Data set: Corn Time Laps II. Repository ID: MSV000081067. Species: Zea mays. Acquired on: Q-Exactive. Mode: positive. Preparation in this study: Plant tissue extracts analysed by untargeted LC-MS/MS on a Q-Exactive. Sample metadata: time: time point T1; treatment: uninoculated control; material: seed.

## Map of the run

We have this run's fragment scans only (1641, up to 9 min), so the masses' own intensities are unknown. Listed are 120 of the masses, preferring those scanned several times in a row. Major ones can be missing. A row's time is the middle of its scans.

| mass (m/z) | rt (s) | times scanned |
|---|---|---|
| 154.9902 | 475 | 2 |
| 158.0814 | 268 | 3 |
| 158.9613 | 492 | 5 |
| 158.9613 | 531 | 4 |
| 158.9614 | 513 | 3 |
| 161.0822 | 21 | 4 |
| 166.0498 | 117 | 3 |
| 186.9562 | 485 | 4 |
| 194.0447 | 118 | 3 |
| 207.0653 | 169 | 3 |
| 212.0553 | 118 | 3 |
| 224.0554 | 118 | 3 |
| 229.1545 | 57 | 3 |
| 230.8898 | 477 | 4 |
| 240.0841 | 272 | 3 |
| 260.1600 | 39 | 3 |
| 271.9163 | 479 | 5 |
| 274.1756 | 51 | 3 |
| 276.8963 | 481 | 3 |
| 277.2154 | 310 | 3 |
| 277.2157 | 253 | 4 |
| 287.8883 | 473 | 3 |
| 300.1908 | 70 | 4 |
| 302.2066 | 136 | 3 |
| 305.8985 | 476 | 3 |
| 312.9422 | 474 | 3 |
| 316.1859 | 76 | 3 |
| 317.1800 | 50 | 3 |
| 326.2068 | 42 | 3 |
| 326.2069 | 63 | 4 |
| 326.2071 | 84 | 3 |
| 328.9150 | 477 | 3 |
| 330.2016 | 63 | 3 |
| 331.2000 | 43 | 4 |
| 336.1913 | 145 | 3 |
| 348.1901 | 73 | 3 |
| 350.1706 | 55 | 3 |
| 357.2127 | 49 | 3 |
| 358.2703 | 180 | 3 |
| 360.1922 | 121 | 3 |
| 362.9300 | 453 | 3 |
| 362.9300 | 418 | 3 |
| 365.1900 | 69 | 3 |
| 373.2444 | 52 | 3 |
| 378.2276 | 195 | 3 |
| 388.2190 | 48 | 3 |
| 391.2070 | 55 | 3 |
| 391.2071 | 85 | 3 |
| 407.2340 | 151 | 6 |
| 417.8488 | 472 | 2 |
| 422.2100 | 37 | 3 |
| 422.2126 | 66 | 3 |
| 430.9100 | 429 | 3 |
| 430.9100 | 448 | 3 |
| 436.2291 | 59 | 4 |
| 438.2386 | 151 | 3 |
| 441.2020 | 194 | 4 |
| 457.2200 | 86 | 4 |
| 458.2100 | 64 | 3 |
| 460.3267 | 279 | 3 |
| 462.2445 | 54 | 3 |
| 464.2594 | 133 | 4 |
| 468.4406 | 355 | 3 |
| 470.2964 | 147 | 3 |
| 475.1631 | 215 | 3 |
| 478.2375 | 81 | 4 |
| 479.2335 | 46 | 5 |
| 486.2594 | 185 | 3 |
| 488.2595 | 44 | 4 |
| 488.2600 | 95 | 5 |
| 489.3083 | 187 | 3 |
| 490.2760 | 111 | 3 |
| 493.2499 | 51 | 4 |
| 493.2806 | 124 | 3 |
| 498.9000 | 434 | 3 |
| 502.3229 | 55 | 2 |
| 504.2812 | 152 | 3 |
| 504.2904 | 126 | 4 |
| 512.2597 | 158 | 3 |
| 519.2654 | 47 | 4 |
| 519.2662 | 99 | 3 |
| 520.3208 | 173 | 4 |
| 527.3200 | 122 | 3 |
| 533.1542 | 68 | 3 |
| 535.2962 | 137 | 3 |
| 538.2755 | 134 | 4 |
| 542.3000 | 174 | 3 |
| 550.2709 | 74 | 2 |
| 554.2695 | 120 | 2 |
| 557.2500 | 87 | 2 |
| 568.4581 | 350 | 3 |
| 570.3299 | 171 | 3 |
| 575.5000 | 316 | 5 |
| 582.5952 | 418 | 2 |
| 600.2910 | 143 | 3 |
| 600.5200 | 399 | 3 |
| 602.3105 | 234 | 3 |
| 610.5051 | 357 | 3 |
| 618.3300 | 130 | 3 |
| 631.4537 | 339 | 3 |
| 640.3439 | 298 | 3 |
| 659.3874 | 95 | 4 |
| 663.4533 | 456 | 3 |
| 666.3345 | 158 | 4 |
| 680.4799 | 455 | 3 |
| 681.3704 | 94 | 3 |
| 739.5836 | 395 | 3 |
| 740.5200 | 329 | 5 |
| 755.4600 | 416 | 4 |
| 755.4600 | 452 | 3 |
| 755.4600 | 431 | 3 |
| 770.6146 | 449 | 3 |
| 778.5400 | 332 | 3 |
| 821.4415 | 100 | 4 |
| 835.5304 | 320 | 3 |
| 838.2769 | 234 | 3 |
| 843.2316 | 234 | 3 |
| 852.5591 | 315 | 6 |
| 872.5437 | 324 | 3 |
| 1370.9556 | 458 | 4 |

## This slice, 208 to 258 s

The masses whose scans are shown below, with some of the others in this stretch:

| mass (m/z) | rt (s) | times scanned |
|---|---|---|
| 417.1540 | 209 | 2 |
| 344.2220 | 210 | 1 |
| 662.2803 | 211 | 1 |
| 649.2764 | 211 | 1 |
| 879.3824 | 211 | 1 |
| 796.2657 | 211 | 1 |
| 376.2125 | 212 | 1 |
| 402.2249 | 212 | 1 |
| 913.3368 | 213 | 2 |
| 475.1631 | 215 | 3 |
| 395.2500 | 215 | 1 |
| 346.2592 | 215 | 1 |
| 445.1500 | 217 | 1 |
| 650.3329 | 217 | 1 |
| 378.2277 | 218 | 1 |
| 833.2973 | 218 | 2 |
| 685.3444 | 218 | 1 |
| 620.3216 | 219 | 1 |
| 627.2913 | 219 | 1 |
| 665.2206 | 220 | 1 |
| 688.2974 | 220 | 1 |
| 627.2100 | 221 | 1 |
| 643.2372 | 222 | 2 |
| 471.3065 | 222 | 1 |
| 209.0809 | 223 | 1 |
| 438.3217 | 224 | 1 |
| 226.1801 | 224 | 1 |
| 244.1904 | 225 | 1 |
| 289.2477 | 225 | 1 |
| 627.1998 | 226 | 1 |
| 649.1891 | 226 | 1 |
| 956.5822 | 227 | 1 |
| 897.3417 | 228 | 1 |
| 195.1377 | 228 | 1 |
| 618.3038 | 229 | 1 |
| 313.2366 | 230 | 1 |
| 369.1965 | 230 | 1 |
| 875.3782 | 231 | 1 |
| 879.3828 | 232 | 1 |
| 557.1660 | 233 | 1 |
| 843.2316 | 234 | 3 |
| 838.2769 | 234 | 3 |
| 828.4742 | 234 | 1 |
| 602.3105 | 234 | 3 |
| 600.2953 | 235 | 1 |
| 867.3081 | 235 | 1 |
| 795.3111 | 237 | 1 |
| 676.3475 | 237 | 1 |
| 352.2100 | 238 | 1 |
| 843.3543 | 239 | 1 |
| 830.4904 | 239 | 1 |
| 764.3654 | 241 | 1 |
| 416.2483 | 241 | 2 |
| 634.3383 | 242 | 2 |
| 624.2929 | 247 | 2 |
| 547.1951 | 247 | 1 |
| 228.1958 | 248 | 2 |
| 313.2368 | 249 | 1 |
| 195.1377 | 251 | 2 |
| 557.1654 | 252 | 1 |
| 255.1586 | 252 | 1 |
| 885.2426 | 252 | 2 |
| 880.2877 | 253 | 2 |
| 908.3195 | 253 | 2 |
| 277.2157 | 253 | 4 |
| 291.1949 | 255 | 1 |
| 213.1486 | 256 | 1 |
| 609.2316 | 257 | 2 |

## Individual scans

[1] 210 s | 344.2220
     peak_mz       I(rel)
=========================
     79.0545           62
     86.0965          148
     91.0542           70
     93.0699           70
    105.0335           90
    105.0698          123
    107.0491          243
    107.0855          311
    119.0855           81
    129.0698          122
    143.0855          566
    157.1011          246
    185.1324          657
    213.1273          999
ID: The ion is C21H30NO3+. Estimated probability 0.93.
Peaks:
- 79.0545 C6H7+
- 86.0965 C5H12N+
- 91.0542 C7H7+
- 93.0699 C7H9+
- 105.0335 C7H5O+
- 105.0698 C8H9+
- 107.0491 C7H7O+
- 107.0855 C8H11+
- 119.0855 C9H11+
- 129.0698 C10H9+
- 143.0855 C11H11+
- 157.1011 C12H13+
- 185.1324 C14H17+
- 213.1273 C15H17O+

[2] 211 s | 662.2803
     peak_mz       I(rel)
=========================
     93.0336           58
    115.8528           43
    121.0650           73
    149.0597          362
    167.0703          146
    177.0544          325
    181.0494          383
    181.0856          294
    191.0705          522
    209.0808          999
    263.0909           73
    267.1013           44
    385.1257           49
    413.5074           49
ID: Likely formula C33H40O13 ([M+NH4]+, ion C33H44NO13+). Estimated probability 0.97.
Peaks:
- 93.0336 C6H5O+
- 121.0650 C8H9O+
- 149.0597 C9H9O2+
- 167.0703 C9H11O3+
- 177.0544 C10H9O3+
- 181.0494 C9H9O4+
- 181.0856 C10H13O3+
- 191.0705 C11H11O3+
- 209.0808 C11H13O4+
- 263.0909 C14H15O5+
- 267.1013 C17H15O3+
- 385.1257 C21H21O7+

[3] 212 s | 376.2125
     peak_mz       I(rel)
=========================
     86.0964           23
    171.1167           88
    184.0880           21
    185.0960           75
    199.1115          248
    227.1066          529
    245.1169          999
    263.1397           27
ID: Best ion formula, uncertain: C21H30NO5+. Estimated probability 0.79.
Peaks:
- 171.1167 C13H15+
- 185.0960 C13H13O+
- 199.1115 C14H15O+
- 227.1066 C15H15O2+
- 245.1169 C15H17O3+

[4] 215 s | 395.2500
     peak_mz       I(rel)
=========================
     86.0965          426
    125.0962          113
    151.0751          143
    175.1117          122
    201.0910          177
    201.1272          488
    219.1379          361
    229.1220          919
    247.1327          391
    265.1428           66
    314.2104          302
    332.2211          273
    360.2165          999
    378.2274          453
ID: Low-mass fragments fit 86.0965 C5H12N+. Possible markers: 86.0965 (leucine or isoleucine immonium). Formula candidates: C19H36N2NaO5+, score 0.15.

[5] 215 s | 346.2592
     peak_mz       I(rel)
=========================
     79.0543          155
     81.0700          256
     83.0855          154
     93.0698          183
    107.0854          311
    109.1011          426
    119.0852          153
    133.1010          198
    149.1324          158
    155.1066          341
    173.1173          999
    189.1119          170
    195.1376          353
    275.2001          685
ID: Likely formula C18H32O5 ([M+NH4]+, ion C18H36NO5+). Estimated probability 0.98. Class: Fatty Acyls.
Peaks:
- 79.0543 C6H7+
- 81.0700 C6H9+
- 83.0855 C6H11+
- 93.0698 C7H9+
- 107.0854 C8H11+
- 109.1011 C8H13+
- 119.0852 C9H11+
- 133.1010 C10H13+
- 149.1324 C11H17+
- 155.1066 C9H15O2+
- 173.1173 C9H17O3+
- 189.1119 C9H17O4+
- 275.2001 C18H27O2+

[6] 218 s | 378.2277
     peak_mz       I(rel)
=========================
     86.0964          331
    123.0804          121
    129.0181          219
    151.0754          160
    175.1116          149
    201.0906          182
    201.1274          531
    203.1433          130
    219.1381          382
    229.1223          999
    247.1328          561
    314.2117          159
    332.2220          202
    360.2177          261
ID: The ion is C21H32NO5+. Estimated probability 1.00.
Peaks:
- 86.0964 C5H12N+
- 123.0804 C8H11O+
- 129.0181 C5H5O4+
- 151.0754 C9H11O2+
- 175.1116 C12H15O+
- 201.0906 C13H13O2+
- 201.1274 C14H17O+
- 203.1433 C14H19O+
- 219.1381 C14H19O2+
- 229.1223 C15H17O2+
- 247.1328 C15H19O3+
- 314.2117 C20H28NO2+ loss of CH2O2 + H2O
- 332.2220 C20H30NO3+ loss of CH2O2
- 360.2177 C21H30NO4+ loss of H2O

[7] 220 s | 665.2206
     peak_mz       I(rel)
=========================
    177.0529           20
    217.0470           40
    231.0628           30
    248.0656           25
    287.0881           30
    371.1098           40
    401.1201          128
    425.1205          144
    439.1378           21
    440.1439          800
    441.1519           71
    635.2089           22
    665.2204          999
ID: Likely formula C33H38O13 ([M+Na]+, ion C33H38NaO13+). Estimated probability 0.99. Class: Furanoid lignans.
Chance of each structure for C33H38O13 [M+Na]+:
- HDPP-syringaresinol, COc1cc(C(=O)C(CO)Oc2c(OC)cc(C3OCC4C(c5cc(OC)c(O)c(OC)c5)OCC34)cc2OC)cc(OC)c1O (in silico), p=0.23
- none of these, p=0.77
Peaks:
- 217.0470 C10H10NaO4+
- 371.1098 C18H20NaO7+
- 401.1201 C19H22NaO8+
- 665.2204 precursor

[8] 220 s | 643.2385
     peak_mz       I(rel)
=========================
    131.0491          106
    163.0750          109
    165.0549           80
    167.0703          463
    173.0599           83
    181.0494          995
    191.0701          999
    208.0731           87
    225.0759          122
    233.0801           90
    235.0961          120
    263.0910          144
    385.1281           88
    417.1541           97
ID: Comes out with scan 7, and together they fit one molecule, C33H38O13, as [M+Na]+ there and [M+H]+ here. C33H38O13, seen as [M+H]+. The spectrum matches HDPP-syringaresinol, O1CC2C(c3cc(OC)c(O)c(OC)c3)OCC2C1c1cc(OC)c(OC(CO)C(=O)c2cc(OC)c(O)c(OC)c2)c(OC)c1 (MSI level 2).
Peaks:
- 131.0491 C9H7O+
- 163.0750 C10H11O2+
- 165.0549 C9H9O3+
- 167.0703 C9H11O3+
- 173.0599 C11H9O2+
- 181.0494 C9H9O4+
- 191.0701 C11H11O3+
- 225.0759 C11H13O5+
- 233.0801 C13H13O4+
- 235.0961 C13H15O4+
- 263.0910 C14H15O5+
- 385.1281 C21H21O7+
- 417.1541 C22H25O8+

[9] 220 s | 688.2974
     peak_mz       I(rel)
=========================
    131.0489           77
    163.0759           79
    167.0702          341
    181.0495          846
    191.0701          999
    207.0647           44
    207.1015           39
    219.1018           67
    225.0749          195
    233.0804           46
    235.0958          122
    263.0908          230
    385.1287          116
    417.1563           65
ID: Likely formula C35H42O13 ([M+NH4]+, ion C35H46NO13+). Estimated probability 0.92. Class: Furanoid lignans.
Peaks:
- 131.0489 C9H7O+
- 163.0759 C10H11O2+
- 167.0702 C9H11O3+
- 181.0495 C9H9O4+
- 191.0701 C11H11O3+
- 207.0647 C11H11O4+
- 219.1018 C13H15O3+
- 225.0749 C11H13O5+
- 233.0804 C13H13O4+
- 235.0958 C13H15O4+
- 263.0908 C14H15O5+
- 385.1287 C21H21O7+

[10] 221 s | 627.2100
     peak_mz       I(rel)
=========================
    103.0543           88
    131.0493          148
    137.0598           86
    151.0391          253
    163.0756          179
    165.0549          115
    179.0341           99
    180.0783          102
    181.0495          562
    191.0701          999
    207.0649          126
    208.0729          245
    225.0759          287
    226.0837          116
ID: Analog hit: HDPP-syringaresinol | COc1cc(C(=O)C(CO)Oc2c(OC)cc(C3OCC4C(c5cc(OC)c(O)c(OC)c5)OCC34)cc2OC)cc(OC)c1O | [M+H]+ | delta -16.0313 | -CH4. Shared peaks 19, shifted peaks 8. That gives C32H34O13 ([M+H]+). The link is tentative.
Peaks:
- 103.0543 C8H7+
- 131.0493 C9H7O+
- 137.0598 C8H9O2+
- 151.0391 C8H7O3+
- 163.0756 C10H11O2+
- 165.0549 C9H9O3+
- 179.0341 C9H7O4+
- 180.0783 C10H12O3+•
- 181.0495 C9H9O4+
- 191.0701 C11H11O3+
- 207.0649 C11H11O4+
- 208.0729 C11H12O4+•
- 225.0759 C11H13O5+
- 226.0837 C11H14O5+•

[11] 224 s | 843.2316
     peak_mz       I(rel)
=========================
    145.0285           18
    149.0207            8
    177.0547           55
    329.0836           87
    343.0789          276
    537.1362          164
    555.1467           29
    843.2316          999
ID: Smiglaside C (Not validated), COc1cc(C=CC(=O)OCC2OC(CO)(OC3OC(COC(C)=O)C(OC(C)=O)C(O)C3OC(C)=O)C(OC(=O)C=Cc3ccc(O)c(OC)c3)C2O)ccc1O or a close isomer (C38H44O20, [M+Na]+). Estimated probability 0.94. Class: Carboxylic acids and derivatives.
Chance of each structure for C38H44O20 [M+Na]+:
- Smiglaside C (Not validated), COc1cc(C=CC(=O)OCC2OC(CO)(OC3OC(COC(C)=O)C(OC(C)=O)C(O)C3OC(C)=O)C(OC(=O)C=Cc3ccc(O)c(OC)c3)C2O)ccc1O, p=0.42
- COc1cc(C=CC(=O)OCC2OC(COC(C)=O)(OC3OC(COC(C)=O)C(O)C(O)C3OC(C)=O)C(OC(=O)C=Cc3ccc(O)c(OC)c3)C2O)ccc1O, p=0.04
- none of these, p=0.54
Peaks:
- 145.0285 C9H5O2+
- 177.0547 C10H9O3+
- 329.0836 C12H18NaO9+
- 843.2316 precursor

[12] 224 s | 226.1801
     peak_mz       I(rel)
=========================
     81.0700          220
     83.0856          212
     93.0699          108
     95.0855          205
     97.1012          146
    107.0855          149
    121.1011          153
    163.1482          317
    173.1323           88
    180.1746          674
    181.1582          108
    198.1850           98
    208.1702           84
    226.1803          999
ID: Level 3: related to the [M+H-H2O]+ ion of Brassylic acid, O=C(O)CCCCCCCCCCCC(=O)O, with +HN -O (-0.9840 Da). (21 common, 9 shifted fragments) That gives C13H24NO2+. Likely change: O replaced by NH (such as acid to amide). The scaffold is a hypothesis.
Peaks:
- 81.0700 C6H9+
- 83.0856 C6H11+
- 93.0699 C7H9+
- 95.0855 C7H11+
- 97.1012 C7H13+
- 107.0855 C8H11+
- 121.1011 C9H13+
- 163.1482 C12H19+ loss of CH5NO2
- 173.1323 C13H17+ loss of 2 H2O + NH3
- 180.1746 C12H22N+ loss of CH2O2
- 181.1582 C12H21O+ loss of CH3NO
- 208.1702 C13H22NO+ loss of H2O
- 226.1803 precursor

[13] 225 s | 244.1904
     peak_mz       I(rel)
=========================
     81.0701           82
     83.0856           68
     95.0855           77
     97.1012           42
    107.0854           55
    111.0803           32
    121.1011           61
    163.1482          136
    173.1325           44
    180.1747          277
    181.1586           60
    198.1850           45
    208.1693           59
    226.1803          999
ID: Likely formula C13H25NO3 ([M+H]+, ion C13H26NO3+). Estimated probability 0.99. Class: Fatty Acyls.
Chance of each structure for C13H25NO3 [M+H]+:
- 13-amino-13-oxotridecanoic acid, NC(=O)CCCCCCCCCCCC(=O)O (in silico), p=0.21
- none of these, p=0.79
Peaks:
- 81.0701 C6H9+
- 83.0856 C6H11+
- 95.0855 C7H11+
- 97.1012 C7H13+
- 107.0854 C8H11+
- 121.1011 C9H13+
- 163.1482 C12H19+
- 173.1325 C13H17+
- 180.1747 C12H22N+ loss of CH2O2 + H2O
- 181.1586 C12H21O+ loss of CH5NO2
- 198.1850 C12H24NO+ loss of CH2O2
- 208.1693 C13H22NO+ loss of 2 H2O
- 226.1803 C13H24NO2+ loss of H2O

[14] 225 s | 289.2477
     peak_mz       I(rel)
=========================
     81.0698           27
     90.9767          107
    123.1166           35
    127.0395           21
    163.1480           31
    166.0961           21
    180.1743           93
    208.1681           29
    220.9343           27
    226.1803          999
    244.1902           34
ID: Best ion formula, uncertain: C15H33N2O3+. Estimated probability 0.50.
Peaks:
- 180.1743 C12H22N+
- 226.1803 C13H24NO2+

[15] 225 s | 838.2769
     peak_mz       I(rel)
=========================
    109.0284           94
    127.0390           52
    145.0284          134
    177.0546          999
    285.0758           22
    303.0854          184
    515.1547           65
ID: Comes out with scan 11, and together they fit one molecule, C38H44O20, as [M+Na]+ there and [M+NH4]+ here. Smiglaside C (Not validated), COc1cc(C=CC(=O)OCC2OC(CO)(OC3OC(COC(C)=O)C(OC(C)=O)C(O)C3OC(C)=O)C(OC(=O)C=Cc3ccc(O)c(OC)c3)C2O)ccc1O or a close isomer (C38H44O20, [M+NH4]+). Estimated probability 0.99. Class: Carboxylic acids and derivatives.
Chance of each structure for C38H44O20 [M+NH4]+:
- Smiglaside C (Not validated), COc1cc(C=CC(=O)OCC2OC(CO)(OC3OC(COC(C)=O)C(OC(C)=O)C(O)C3OC(C)=O)C(OC(=O)C=Cc3ccc(O)c(OC)c3)C2O)ccc1O, p=0.35
- COc1cc(C=CC(=O)OCC2OC(COC(C)=O)(OC3OC(COC(C)=O)C(O)C(O)C3O)C(OC(=O)C=Cc3ccc(O)c(OC)c3)C2OC(C)=O)ccc1O, p=0.03
- none of these, p=0.62
Peaks:
- 109.0284 C6H5O2+
- 127.0390 C6H7O3+
- 145.0284 C9H5O2+
- 177.0546 C10H9O3+
- 303.0854 C16H15O6+
- 515.1547 C26H27O11+

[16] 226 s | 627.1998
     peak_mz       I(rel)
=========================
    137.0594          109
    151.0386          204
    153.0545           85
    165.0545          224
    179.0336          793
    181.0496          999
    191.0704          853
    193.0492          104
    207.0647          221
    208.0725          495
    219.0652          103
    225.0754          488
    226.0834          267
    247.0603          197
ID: Formula candidates: C39H31O8+, score 0.14; C20H40N2O18P+, score 0.09.

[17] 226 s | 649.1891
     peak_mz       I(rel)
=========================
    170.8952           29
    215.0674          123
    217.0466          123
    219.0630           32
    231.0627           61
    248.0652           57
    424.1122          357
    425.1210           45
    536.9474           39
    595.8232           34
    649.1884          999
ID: Likely formula C32H34O13 ([M+Na]+, ion C32H34NaO13+). Estimated probability 0.80.
Chance of each structure for C32H34O13 [M+Na]+:
- COc1cc(C(=O)C(CO)Oc2c(OC)cc(C3Oc4c(OC)cc(C=CC(=O)O)cc4C3CO)cc2OC)cc(OC)c1O (in silico), p=0.15
- none of these, p=0.85
Peaks:
- 215.0674 C11H12NaO3+
- 217.0466 C10H10NaO4+
- 219.0630 C10H12NaO4+
- 231.0627 C11H12NaO4+
- 248.0652 C11H13NaO5+•
- 424.1122 C21H21NaO8+•
- 649.1884 precursor

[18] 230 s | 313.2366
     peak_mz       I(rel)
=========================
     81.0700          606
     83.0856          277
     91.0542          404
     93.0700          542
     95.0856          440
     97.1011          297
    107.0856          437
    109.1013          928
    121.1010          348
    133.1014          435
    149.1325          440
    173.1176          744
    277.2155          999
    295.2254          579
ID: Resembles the [M+H-H2O]+ spectrum of FA 18:2;O3 (m/z 311.2217); the precursor differs by +H2. (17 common, 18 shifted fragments) Ion formula C18H33O4+. Suggests two more hydrogens (a reduced form). Treat the relationship as a lead only.
Peaks:
- 81.0700 C6H9+
- 83.0856 C6H11+
- 91.0542 C7H7+
- 93.0700 C7H9+
- 95.0856 C7H11+
- 97.1011 C7H13+
- 107.0856 C8H11+
- 109.1013 C8H13+
- 121.1010 C9H13+
- 133.1014 C10H13+
- 149.1325 C11H17+
- 277.2155 C18H29O2+ loss of 2 H2O
- 295.2254 C18H31O3+ loss of H2O

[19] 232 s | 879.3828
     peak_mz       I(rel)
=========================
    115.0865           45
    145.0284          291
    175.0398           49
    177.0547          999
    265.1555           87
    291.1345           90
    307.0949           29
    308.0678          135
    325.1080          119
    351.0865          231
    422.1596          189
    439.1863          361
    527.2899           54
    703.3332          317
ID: Likely formula C48H54N4O12 ([M+H]+, ion C48H55N4O12+). Estimated probability 0.94.
Chance of each structure for C48H54N4O12 [M+H]+:
- COc1cc(C=CC(=O)NCCCCNC(=O)C=Cc2cc(OC)c3c(c2)C(C(=O)NCCCCNC(=O)C=Cc2ccc(O)c(OC)c2)C(c2ccc(O)c(OC)c2)O3)ccc1O (in silico), p=0.14
- none of these, p=0.86
Peaks:
- 115.0865 C5H11N2O+
- 145.0284 C9H5O2+
- 175.0398 C10H7O3+
- 177.0547 C10H9O3+
- 265.1555 C14H21N2O3+
- 291.1345 C15H19N2O4+
- 422.1596 C24H24NO6+
- 439.1863 C24H27N2O6+

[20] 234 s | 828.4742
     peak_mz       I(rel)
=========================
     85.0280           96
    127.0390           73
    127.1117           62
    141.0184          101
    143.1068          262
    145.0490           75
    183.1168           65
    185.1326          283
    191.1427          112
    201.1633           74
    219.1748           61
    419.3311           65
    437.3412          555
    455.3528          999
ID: Likely formula C42H66O15 ([M+NH4]+, ion C42H70NO15+). Estimated probability 0.89.
Peaks:
- 85.0280 C4H5O2+
- 127.0390 C6H7O3+
- 127.1117 C8H15O+
- 141.0184 C6H5O4+
- 143.1068 C8H15O2+
- 145.0490 C6H9O4+
- 183.1168 C14H15+
- 185.1326 C14H17+
- 191.1427 C13H19O+
- 201.1633 C15H21+
- 219.1748 C15H23O+
- 419.3311 C30H43O+
- 437.3412 C30H45O2+
- 455.3528 C30H47O3+

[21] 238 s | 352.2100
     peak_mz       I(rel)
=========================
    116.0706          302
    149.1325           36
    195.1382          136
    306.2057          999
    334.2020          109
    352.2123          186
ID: Likely formula C19H29NO5 ([M+H]+, ion C19H30NO5+). Estimated probability 0.94. Class: Carboxylic acids and derivatives.
Peaks:
- 116.0706 C5H10NO2+
- 195.1382 C12H19O2+
- 306.2057 C18H28NO3+ loss of CH2O2
- 334.2020 C19H28NO4+ loss of H2O
- 352.2123 precursor

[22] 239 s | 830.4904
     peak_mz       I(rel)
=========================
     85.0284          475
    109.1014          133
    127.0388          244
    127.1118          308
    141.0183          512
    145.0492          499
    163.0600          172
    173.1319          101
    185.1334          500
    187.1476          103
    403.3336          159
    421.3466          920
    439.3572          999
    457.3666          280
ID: Likely formula C42H68O15 ([M+NH4]+, ion C42H72NO15+). Estimated probability 0.92. Class: Steroids and steroid derivatives.
Peaks:
- 85.0284 C4H5O2+
- 109.1014 C8H13+
- 127.0388 C6H7O3+
- 127.1118 C8H15O+
- 141.0183 C6H5O4+
- 145.0492 C6H9O4+
- 163.0600 C6H11O5+
- 173.1319 C13H17+
- 185.1334 C14H17+
- 187.1476 C14H19+
- 403.3336 C30H43+
- 421.3466 C30H45O+
- 439.3572 C30H47O2+
- 457.3666 C30H49O3+

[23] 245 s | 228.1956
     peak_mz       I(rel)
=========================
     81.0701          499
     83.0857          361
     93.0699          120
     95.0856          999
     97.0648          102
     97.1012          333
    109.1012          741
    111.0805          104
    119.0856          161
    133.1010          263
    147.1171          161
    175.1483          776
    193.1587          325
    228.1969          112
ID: The ion is C13H26NO2+. Estimated probability 1.00. Class: Fatty Acyls.
Peaks:
- 81.0701 C6H9+
- 83.0857 C6H11+
- 93.0699 C7H9+
- 95.0856 C7H11+
- 97.0648 C6H9O+
- 97.1012 C7H13+
- 109.1012 C8H13+
- 111.0805 C7H11O+
- 119.0856 C9H11+
- 133.1010 C10H13+
- 147.1171 C11H15+
- 175.1483 C13H19+ loss of 2 H2O + NH3
- 193.1587 C13H21O+ loss of H2O + NH3
- 228.1969 precursor

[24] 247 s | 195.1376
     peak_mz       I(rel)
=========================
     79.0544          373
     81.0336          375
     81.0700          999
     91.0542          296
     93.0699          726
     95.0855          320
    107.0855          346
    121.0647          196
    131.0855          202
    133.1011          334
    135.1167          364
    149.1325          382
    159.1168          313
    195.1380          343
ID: The ion is C12H19O2+. Estimated probability 1.00.
Peaks:
- 79.0544 C6H7+
- 81.0336 C5H5O+
- 81.0700 C6H9+
- 91.0542 C7H7+
- 93.0699 C7H9+
- 95.0855 C7H11+
- 107.0855 C8H11+ loss of C4H8O2
- 121.0647 C8H9O+ loss of C4H10O
- 131.0855 C10H11+
- 133.1011 C10H13+ loss of C2H6O2
- 135.1167 C10H15+ loss of C2H4O2
- 149.1325 C11H17+ loss of CH2O2
- 159.1168 C12H15+ loss of 2 H2O
- 195.1380 precursor

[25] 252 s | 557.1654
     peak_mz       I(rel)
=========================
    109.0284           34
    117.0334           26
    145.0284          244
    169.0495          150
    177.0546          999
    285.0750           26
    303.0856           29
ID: The ion is C28H29O12+. Estimated probability 0.91. Class: Cinnamic acids and derivatives.
Peaks:
- 145.0284 C9H5O2+
- 169.0495 C8H9O4+
- 177.0546 C10H9O3+

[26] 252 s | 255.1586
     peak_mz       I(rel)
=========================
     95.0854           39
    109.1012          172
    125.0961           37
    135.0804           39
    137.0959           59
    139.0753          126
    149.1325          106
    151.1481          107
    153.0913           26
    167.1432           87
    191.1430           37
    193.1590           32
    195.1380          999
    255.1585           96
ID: Likely formula C14H22O4 ([M+H]+, ion C14H23O4+). Estimated probability 0.91.
Peaks:
- 109.1012 C8H13+
- 137.0959 C9H13O+
- 139.0753 C8H11O2+
- 149.1325 C11H17+
- 151.1481 C11H19+
- 167.1432 C11H19O+ loss of C3H4O3
- 195.1380 C12H19O2+ loss of C2H4O2
- 255.1585 precursor

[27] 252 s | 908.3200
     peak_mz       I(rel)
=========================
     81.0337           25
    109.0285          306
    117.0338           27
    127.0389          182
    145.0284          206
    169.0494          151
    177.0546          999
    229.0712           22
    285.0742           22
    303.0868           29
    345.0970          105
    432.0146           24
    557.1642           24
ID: Likely formula C42H50O21 ([M+NH4]+, ion C42H54NO21+). Estimated probability 0.91. Class: Carboxylic acids and derivatives.
Peaks:
- 109.0285 C6H5O2+
- 127.0389 C6H7O3+
- 145.0284 C9H5O2+
- 169.0494 C8H9O4+
- 177.0546 C10H9O3+
- 345.0970 C18H17O7+

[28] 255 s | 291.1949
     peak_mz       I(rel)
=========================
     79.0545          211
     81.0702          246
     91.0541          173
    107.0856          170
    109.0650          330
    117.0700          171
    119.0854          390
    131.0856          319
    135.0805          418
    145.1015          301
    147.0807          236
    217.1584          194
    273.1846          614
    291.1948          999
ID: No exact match. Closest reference: FA 18:2;O3 ([M+H-2H2O]+ 293.2111), shifted by -2.0157 (-H2). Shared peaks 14, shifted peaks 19. That gives C18H27O3+. Treat the relationship as a lead only.
Peaks:
- 79.0545 C6H7+
- 81.0702 C6H9+
- 91.0541 C7H7+
- 107.0856 C8H11+
- 109.0650 C7H9O+
- 117.0700 C9H9+
- 119.0854 C9H11+
- 131.0856 C10H11+
- 135.0805 C9H11O+
- 145.1015 C11H13+
- 147.0807 C10H11O+
- 273.1846 C18H25O2+ loss of H2O
- 291.1948 precursor

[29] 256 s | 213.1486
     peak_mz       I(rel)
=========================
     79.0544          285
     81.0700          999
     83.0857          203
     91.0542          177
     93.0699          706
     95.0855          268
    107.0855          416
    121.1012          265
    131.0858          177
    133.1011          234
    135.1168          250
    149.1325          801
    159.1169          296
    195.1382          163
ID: The ion is C12H21O3+. Estimated probability 1.00.
Peaks:
- 79.0544 C6H7+
- 81.0700 C6H9+
- 83.0857 C6H11+
- 91.0542 C7H7+
- 93.0699 C7H9+
- 95.0855 C7H11+
- 107.0855 C8H11+
- 121.1012 C9H13+ loss of C3H8O3
- 131.0858 C10H11+
- 133.1011 C10H13+
- 135.1168 C10H15+ loss of C2H6O3
- 149.1325 C11H17+ loss of CH2O2 + H2O
- 159.1169 C12H15+ loss of 3 H2O
- 195.1382 C12H19O2+ loss of H2O

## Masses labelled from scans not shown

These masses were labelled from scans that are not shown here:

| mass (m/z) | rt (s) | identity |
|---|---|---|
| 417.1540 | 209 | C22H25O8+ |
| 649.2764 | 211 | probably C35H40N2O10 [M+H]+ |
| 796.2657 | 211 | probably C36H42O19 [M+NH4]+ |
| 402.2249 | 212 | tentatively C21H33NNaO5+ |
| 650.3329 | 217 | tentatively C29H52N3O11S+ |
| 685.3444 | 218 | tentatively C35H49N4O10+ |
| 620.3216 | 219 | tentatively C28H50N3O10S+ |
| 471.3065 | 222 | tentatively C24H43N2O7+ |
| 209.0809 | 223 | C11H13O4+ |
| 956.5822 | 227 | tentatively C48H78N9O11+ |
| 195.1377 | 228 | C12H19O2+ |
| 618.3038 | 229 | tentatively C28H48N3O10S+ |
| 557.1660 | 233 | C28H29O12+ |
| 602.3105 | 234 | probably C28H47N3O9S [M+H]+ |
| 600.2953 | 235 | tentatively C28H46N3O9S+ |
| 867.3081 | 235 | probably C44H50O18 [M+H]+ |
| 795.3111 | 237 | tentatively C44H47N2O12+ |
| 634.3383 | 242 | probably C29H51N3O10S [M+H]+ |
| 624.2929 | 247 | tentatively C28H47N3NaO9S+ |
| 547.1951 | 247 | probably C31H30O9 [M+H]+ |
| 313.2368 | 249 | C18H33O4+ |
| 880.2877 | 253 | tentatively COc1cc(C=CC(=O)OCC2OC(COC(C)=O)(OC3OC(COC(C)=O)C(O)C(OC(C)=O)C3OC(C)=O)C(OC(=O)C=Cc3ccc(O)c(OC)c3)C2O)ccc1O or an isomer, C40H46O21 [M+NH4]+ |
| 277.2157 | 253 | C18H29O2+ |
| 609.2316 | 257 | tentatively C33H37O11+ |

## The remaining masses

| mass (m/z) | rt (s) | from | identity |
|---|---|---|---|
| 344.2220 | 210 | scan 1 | C21H30NO3+ |
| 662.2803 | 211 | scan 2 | probably C33H40O13 [M+NH4]+ |
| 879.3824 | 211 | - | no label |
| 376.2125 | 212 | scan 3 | tentatively C21H30NO5+ |
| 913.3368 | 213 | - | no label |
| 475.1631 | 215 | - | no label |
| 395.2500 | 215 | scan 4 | no label |
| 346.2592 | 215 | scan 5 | probably C18H32O5 [M+NH4]+ |
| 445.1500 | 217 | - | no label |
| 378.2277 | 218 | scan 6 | C21H32NO5+ |
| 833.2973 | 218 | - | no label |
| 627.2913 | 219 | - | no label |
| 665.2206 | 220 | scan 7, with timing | probably [M+Na]+ of the molecule that gives 643.2372 (putatively HDPP-syringaresinol) |
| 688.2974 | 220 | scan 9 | probably C35H42O13 [M+NH4]+ |
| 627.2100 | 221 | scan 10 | probably C32H34O13 [M+H]+ |
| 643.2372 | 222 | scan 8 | putatively HDPP-syringaresinol, C33H38O13 [M+H]+ |
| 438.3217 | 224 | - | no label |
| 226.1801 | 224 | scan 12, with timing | probably [M+H-H2O]+ of the molecule that gives 244.1904 (C13H25NO3) |
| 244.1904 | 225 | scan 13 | probably C13H25NO3 [M+H]+ |
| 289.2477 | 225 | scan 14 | tentatively C15H33N2O3+ |
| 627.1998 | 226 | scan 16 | no label |
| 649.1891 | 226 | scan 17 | probably C32H34O13 [M+Na]+ |
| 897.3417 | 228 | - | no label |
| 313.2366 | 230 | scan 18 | C18H33O4+ |
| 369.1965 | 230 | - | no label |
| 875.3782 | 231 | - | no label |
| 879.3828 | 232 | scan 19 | probably C48H54N4O12 [M+H]+ |
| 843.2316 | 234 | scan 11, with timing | probably [M+Na]+ of the molecule that gives 838.2769 (Smiglaside C (Not validated) or an isomer) |
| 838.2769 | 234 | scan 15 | Smiglaside C (Not validated) or an isomer, C38H44O20 [M+NH4]+ |
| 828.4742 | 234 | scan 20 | probably C42H66O15 [M+NH4]+ |
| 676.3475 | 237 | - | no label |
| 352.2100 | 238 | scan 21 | probably C19H29NO5 [M+H]+ |
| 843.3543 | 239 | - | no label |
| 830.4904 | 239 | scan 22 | probably C42H68O15 [M+NH4]+ |
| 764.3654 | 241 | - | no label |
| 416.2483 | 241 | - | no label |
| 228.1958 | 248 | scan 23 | C13H26NO2+ |
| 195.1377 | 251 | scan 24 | C12H19O2+ |
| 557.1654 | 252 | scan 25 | C28H29O12+ |
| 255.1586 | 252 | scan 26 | probably C14H22O4 [M+H]+ |
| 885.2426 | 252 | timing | probably [M+Na]+ of the molecule that gives 880.2877 (C40H46O21) |
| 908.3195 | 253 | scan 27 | probably C42H50O21 [M+NH4]+ |
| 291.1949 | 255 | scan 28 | C18H27O3+ |
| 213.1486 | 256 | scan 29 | C12H21O3+ |

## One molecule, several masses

- At 222 s, 2 masses probably come from one molecule, putatively HDPP-syringaresinol (C33H38O13): 643.2372 [M+H]+ and 665.2206 [M+Na]+.
- At 225 s, 2 masses probably come from one molecule, C13H25NO3: 244.1904 [M+H]+ and 226.1801 [M+H-H2O]+.
- At 234 s, 2 masses probably come from one molecule, Smiglaside C (Not validated) or an isomer (C38H44O20): 838.2769 [M+NH4]+ and 843.2316 [M+Na]+.
- At 253 s, 2 masses probably come from one molecule, tentatively COc1cc(C=CC(=O)OCC2OC(COC(C)=O)(OC3OC(COC(C)=O)C(O)C(OC(C)=O)C3OC(C)=O)C(OC(=O)C=Cc3ccc(O)c(OC)c3)C2O)ccc1O or an isomer (C40H46O21): 880.2877 [M+NH4]+ and 885.2426 [M+Na]+.